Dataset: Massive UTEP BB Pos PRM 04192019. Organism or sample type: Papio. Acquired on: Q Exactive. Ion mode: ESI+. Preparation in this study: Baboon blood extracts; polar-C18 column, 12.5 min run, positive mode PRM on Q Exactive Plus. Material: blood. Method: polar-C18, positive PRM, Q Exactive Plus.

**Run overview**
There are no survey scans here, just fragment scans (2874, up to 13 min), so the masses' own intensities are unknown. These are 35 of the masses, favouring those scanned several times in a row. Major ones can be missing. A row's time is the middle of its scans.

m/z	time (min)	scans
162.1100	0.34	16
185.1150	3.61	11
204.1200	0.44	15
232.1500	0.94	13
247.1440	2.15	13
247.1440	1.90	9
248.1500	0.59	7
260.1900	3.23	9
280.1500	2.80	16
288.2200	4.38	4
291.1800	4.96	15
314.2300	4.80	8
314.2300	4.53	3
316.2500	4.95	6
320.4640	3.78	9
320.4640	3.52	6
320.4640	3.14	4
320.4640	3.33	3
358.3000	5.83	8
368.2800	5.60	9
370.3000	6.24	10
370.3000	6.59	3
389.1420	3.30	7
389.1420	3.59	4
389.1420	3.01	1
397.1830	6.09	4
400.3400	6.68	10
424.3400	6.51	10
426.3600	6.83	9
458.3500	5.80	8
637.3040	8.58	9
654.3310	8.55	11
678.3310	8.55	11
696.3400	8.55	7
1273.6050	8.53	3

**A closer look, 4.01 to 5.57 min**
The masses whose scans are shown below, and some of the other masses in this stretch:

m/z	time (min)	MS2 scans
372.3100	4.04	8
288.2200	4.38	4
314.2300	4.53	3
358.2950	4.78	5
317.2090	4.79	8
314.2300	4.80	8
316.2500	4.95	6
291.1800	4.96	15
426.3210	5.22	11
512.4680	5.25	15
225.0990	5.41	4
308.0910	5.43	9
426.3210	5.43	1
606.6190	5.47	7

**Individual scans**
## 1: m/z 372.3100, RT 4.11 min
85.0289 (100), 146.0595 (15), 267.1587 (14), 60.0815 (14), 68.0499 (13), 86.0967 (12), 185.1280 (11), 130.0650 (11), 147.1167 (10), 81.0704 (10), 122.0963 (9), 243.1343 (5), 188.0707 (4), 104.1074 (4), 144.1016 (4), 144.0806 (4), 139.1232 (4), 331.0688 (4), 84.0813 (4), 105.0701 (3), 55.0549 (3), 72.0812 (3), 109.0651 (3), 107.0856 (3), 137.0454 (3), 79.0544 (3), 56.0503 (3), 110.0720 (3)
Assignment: The ion is C21H42NO4+. Estimated probability 0.91. Likely class: Fatty Acyls.
Assigned peaks:
147.1167 C11H15+
144.1016 C7H14NO2+
130.0650 C9H8N+
122.0963 C8H12N+
104.1074 C5H14NO+
86.0967 C5H12N+
85.0289 C4H5O2+
81.0704 C6H9+
68.0499 C4H6N+
60.0815 C3H10N+

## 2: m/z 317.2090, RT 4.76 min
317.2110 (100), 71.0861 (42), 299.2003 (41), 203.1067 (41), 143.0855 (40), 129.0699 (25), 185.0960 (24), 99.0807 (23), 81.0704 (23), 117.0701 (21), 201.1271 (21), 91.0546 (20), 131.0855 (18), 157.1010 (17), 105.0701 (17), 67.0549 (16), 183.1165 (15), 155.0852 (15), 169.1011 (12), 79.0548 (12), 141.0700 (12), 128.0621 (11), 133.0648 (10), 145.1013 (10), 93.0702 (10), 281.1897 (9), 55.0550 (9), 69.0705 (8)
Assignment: The ion is C20H29O3+. Estimated probability 1.00.
Assigned peaks:
317.2110 precursor
299.2003 C20H27O2+
281.1897 C20H25O+
203.1067 C13H15O2+
201.1271 C14H17O+
185.0960 C13H13O+
183.1165 C14H15+
169.1011 C13H13+
157.1010 C12H13+
155.0852 C12H11+
145.1013 C11H13+
143.0855 C11H11+
141.0700 C11H9+
133.0648 C9H9O+
131.0855 C10H11+
129.0699 C10H9+
117.0701 C9H9+
105.0701 C8H9+
99.0807 C6H11O+
93.0702 C7H9+
91.0546 C7H7+
81.0704 C6H9+
79.0548 C6H7+
71.0861 C5H11+
69.0705 C5H9+
67.0549 C5H7+
55.0550 C4H7+

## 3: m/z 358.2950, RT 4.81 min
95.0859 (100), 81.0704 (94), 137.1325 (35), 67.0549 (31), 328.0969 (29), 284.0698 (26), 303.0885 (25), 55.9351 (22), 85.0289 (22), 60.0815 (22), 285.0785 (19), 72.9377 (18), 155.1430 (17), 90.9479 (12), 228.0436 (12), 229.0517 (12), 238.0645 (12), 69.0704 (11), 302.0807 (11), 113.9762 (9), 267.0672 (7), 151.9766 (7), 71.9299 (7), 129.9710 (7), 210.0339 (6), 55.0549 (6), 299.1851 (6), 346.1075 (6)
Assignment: The ion is C20H40NO4+. Estimated probability 0.93.
Assigned peaks:
155.1430 C10H19O+
137.1325 C10H17+
95.0859 C7H11+
85.0289 C4H5O2+
81.0704 C6H9+
69.0704 C5H9+
67.0549 C5H7+
60.0815 C3H10N+
55.0549 C4H7+

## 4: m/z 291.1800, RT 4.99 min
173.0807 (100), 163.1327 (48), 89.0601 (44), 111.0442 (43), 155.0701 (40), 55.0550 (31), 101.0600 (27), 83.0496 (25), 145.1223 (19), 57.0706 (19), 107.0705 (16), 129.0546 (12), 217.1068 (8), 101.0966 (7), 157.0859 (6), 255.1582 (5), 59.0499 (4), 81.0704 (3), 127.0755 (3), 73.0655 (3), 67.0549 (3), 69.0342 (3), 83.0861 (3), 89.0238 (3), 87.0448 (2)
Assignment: Ion C14H27O6+, likely [M+H]+ of C14H26O6; structure open. Estimated probability 1.00.
Ranked candidates for C14H26O6 [M+H]+:
6-[2-(2-butoxyethoxy)ethoxy]-6-oxohexanoic acid, CCCCOCCOCCOC(=O)CCCCC(=O)O 46%
not listed 54%
Assigned peaks:
255.1582 C14H23O4+
217.1068 C10H17O5+
173.0807 C8H13O4+
163.1327 C8H19O3+
157.0859 C8H13O3+
155.0701 C8H11O3+
145.1223 C8H17O2+
129.0546 C6H9O3+
111.0442 C6H7O2+
107.0705 C4H11O3+
101.0966 C6H13O+
101.0600 C5H9O2+
89.0601 C4H9O2+
83.0496 C5H7O+
59.0499 C3H7O+
57.0706 C4H9+
55.0550 C4H7+

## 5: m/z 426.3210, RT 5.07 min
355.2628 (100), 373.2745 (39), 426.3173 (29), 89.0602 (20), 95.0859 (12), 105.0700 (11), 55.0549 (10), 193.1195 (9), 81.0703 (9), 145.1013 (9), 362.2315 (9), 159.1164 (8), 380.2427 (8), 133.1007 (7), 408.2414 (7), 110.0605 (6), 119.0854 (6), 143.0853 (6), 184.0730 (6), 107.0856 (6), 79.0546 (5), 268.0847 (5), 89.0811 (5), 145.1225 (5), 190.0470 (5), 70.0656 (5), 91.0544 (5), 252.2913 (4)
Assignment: cholic acid, CC(CCC(=O)O)C1CCC2C3C(O)CC4CC(O)CCC4(C)C3CC(O)C12C or a close isomer (C24H40O5, [M+NH4]+). Estimated probability 0.94. Likely class: Steroids and steroid derivatives.
Ranked candidates for C24H40O5 [M+NH4]+:
cholic acid, CC(CCC(=O)O)C1CCC2C3C(O)CC4CC(O)CCC4(C)C3CC(O)C12C 11%
CC(CCC(=O)O)C1C(O)CC2C3C(O)CC4CCCCC4(C)C3CC(O)C21C 6%
avicholic acid, CC(CCC(=O)O)C1C(O)CC2C3C(O)CC4CC(O)CCC4(C)C3CCC21C 5%
1,3,12-Trihydroxycholan-24-oic acid, CC(CCC(=O)O)C1CCC2C3CCC4CC(O)CC(O)C4(C)C3CC(O)C12C 4%
3alpha,12alpha,15alpha-Trihydroxy-5beta-cholan-24-oic Acid, CC(CCC(=O)O)C1CC(O)C2C3CCC4CC(O)CCC4(C)C3CC(O)C12C 3%
not listed 71%
Assigned peaks:
426.3173 precursor
373.2745 C24H37O3+
355.2628 C24H35O2+
159.1164 C12H15+
145.1225 C8H17O2+
145.1013 C11H13+
143.0853 C11H11+
133.1007 C10H13+
119.0854 C9H11+
107.0856 C8H11+
105.0700 C8H9+
95.0859 C7H11+
91.0544 C7H7+
81.0703 C6H9+
79.0546 C6H7+
55.0549 C4H7+

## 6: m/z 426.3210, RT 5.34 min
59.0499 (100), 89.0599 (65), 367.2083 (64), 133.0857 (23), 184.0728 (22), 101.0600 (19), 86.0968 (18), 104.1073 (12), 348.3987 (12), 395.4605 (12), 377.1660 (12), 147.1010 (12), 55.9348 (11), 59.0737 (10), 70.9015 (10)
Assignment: Ion formula probably C24H44NO5+. Estimated probability 0.70.
Assigned peaks:
147.1010 C7H15O3+
104.1073 C5H14NO+
101.0600 C5H9O2+
86.0968 C5H12N+
59.0499 C3H7O+

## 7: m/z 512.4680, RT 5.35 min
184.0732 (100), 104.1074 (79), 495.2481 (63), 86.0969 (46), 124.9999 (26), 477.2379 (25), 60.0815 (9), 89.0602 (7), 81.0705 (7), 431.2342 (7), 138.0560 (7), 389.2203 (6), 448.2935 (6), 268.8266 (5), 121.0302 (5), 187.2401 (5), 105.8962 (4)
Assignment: Low-mass fragments fit 104.1074 C5H14NO+, 89.0602 C4H9O2+, 86.0969 C5H12N+, 81.0705 C6H9+, 60.0815 C3H10N+. No confident formula. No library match.

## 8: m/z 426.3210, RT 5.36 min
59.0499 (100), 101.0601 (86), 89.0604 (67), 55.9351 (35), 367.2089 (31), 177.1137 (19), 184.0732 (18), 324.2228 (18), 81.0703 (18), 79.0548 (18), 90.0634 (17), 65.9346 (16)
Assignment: [M+NH4]+ of C24H40O5; probably cholic acid, CC(CCC(=O)O)C1CCC2C3C(O)CC4CC(O)CCC4(C)C3CC(O)C12C or a near isomer. Estimated probability 0.86. Likely class: Steroids and steroid derivatives. This scan alone may not settle the call.
Ranked candidates for C24H40O5 [M+NH4]+:
cholic acid, CC(CCC(=O)O)C1CCC2C3C(O)CC4CC(O)CCC4(C)C3CC(O)C12C 40%
1,3,12-Trihydroxycholan-24-oic acid, CC(CCC(=O)O)C1CCC2C3CCC4CC(O)CC(O)C4(C)C3CC(O)C12C 6%
Cygnocholic acid, CC(CCC(=O)O)C1CC(O)C2C3C(O)CC4CC(O)CCC4(C)C3CCC12C 5%
CC(CCC(=O)O)C1C(O)CC2C3C(O)CC4CCCCC4(C)C3CC(O)C21C 5%
avicholic acid, CC(CCC(=O)O)C1C(O)CC2C3C(O)CC4CC(O)CCC4(C)C3CCC21C 5%
not listed 39%
Assigned peaks:
101.0601 C5H9O2+
81.0703 C6H9+
79.0548 C6H7+
59.0499 C3H7O+

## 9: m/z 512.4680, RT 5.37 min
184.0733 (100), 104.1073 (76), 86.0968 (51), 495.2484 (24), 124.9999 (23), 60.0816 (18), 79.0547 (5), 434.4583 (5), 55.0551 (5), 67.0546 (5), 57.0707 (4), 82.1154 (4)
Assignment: Low-mass fragments fit 104.1073 C5H14NO+, 86.0968 C5H12N+, 79.0547 C6H7+, 60.0816 C3H10N+, 55.0551 C4H7+. No confident formula. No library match.

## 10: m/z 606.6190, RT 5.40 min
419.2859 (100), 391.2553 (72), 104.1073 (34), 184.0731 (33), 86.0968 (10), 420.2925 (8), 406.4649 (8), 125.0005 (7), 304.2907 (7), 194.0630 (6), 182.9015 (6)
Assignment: Low-mass fragments fit 104.1073 C5H14NO+, 86.0968 C5H12N+. No confident formula. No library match.

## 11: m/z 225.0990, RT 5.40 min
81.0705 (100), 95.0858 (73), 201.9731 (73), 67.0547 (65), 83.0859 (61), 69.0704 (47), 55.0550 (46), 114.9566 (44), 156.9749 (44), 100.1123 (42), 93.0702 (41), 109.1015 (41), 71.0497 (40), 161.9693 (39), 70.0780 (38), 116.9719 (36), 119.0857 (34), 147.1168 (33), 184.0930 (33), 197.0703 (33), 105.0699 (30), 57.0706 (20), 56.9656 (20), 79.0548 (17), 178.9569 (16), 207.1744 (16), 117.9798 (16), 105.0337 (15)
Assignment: Low-mass fragments fit 119.0857 C9H11+, 109.1015 C8H13+, 105.0699 C8H9+, 100.1123 C6H14N+, 95.0858 C7H11+, 93.0702 C7H9+, 83.0859 C6H11+, 81.0705 C6H9+, 79.0548 C6H7+, 69.0704 C5H9+, 67.0547 C5H7+, 57.0706 C4H9+, 55.0550 C4H7+. No confident formula. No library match.

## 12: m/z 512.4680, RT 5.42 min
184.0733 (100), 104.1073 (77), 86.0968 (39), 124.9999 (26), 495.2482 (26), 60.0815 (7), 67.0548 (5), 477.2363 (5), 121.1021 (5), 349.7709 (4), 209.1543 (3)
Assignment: Low-mass fragments fit 121.1021 C9H13+, 104.1073 C5H14NO+, 86.0968 C5H12N+, 67.0548 C5H7+, 60.0815 C3H10N+. No confident formula. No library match.

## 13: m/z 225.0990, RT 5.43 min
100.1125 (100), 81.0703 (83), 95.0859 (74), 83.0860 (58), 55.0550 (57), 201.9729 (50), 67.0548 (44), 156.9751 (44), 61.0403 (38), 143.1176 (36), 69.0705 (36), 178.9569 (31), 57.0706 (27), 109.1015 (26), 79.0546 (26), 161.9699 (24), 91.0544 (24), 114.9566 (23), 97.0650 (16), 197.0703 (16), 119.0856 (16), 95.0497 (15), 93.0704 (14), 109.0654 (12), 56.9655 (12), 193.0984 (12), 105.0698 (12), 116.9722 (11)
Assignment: Low-mass fragments fit 109.1015 C8H13+, 100.1125 C6H14N+, 95.0859 C7H11+, 93.0704 C7H9+, 91.0544 C7H7+, 83.0860 C6H11+, 81.0703 C6H9+, 79.0546 C6H7+, 69.0705 C5H9+, 67.0548 C5H7+, 57.0706 C4H9+, 55.0550 C4H7+. No confident formula. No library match.

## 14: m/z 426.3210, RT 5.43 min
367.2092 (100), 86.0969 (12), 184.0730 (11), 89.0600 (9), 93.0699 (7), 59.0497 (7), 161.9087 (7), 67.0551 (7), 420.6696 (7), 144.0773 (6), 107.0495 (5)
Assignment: The ion is C24H44NO5+. This scan alone may not settle the call.

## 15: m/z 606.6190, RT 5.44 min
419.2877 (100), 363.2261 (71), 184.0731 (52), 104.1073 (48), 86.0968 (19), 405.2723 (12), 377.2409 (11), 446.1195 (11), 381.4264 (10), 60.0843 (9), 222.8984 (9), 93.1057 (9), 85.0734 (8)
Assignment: Low-mass fragments fit 104.1073 C5H14NO+, 86.0968 C5H12N+. No confident formula. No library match.

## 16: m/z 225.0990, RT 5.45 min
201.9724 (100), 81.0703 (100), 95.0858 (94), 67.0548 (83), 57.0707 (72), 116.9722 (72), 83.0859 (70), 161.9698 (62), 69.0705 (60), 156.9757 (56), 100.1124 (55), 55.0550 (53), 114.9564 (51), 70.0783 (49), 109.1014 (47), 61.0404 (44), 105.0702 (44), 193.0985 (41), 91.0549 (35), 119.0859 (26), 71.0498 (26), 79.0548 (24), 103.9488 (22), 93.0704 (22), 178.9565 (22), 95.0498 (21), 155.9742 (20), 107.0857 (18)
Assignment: Low-mass fragments fit 119.0859 C9H11+, 109.1014 C8H13+, 107.0857 C8H11+, 105.0702 C8H9+, 100.1124 C6H14N+, 95.0858 C7H11+, 93.0704 C7H9+, 91.0549 C7H7+, 83.0859 C6H11+, 81.0703 C6H9+, 79.0548 C6H7+, 69.0705 C5H9+, 67.0548 C5H7+, 57.0707 C4H9+, 55.0550 C4H7+. No confident formula. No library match.

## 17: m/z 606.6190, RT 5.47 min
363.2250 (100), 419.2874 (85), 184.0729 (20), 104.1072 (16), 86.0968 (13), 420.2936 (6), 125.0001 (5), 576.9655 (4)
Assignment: Low-mass fragments fit 104.1072 C5H14NO+, 86.0968 C5H12N+. No confident formula. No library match.

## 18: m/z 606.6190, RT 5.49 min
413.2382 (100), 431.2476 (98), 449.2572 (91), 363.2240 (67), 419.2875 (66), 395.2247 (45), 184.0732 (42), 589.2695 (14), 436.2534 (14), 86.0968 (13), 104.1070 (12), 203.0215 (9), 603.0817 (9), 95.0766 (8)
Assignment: Low-mass fragments fit 104.1070 C5H14NO+, 86.0968 C5H12N+. No confident formula. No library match.

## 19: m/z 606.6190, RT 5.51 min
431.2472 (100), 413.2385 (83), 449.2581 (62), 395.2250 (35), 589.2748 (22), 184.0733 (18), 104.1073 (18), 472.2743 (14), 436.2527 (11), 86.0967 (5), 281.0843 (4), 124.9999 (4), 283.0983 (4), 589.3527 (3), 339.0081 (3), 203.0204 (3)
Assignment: Low-mass fragments fit 104.1073 C5H14NO+, 86.0967 C5H12N+. No confident formula. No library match.

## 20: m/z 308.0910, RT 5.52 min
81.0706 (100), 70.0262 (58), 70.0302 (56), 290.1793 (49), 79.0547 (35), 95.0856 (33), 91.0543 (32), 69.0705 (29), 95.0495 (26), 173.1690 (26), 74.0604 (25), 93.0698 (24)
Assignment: Low-mass fragments fit 95.0856 C7H11+, 91.0543 C7H7+, 81.0706 C6H9+, 79.0547 C6H7+, 74.0604 C3H8NO+, 70.0302 C3H4NO+, 69.0705 C5H9+. No confident formula. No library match.

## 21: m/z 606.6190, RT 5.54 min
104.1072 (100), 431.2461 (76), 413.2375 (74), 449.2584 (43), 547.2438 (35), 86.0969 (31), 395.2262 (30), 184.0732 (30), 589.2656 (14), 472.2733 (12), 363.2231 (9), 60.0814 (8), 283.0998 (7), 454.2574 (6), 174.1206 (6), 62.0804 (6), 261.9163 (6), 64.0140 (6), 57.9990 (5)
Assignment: Low-mass fragments fit 104.1072 C5H14NO+, 86.0969 C5H12N+, 60.0814 C3H10N+. No confident formula. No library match.

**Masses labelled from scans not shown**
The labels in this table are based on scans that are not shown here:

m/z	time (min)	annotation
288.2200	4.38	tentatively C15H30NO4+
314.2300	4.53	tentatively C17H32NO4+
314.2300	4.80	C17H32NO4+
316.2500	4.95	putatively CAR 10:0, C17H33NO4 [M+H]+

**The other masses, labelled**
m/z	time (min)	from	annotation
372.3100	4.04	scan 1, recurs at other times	C21H42NO4+ (perhaps background, or a peak's tail)
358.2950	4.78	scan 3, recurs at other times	C20H40NO4+ (perhaps background, or a peak's tail)
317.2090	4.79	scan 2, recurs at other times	C20H29O3+ (perhaps background, or a peak's tail)
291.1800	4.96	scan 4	probably C14H26O6 [M+H]+
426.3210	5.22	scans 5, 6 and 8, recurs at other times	cholic acid or an isomer, C24H40O5 [M+NH4]+ (perhaps background, or a peak's tail)
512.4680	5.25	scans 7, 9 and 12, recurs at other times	unlabelled (perhaps background, or a peak's tail)
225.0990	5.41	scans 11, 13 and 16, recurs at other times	unlabelled (perhaps background, or a peak's tail)
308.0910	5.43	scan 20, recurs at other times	unlabelled (perhaps background, or a peak's tail)
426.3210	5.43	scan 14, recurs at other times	probably C24H44NO5+ (perhaps background, or a peak's tail)
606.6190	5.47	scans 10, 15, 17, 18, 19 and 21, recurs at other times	unlabelled (perhaps background, or a peak's tail)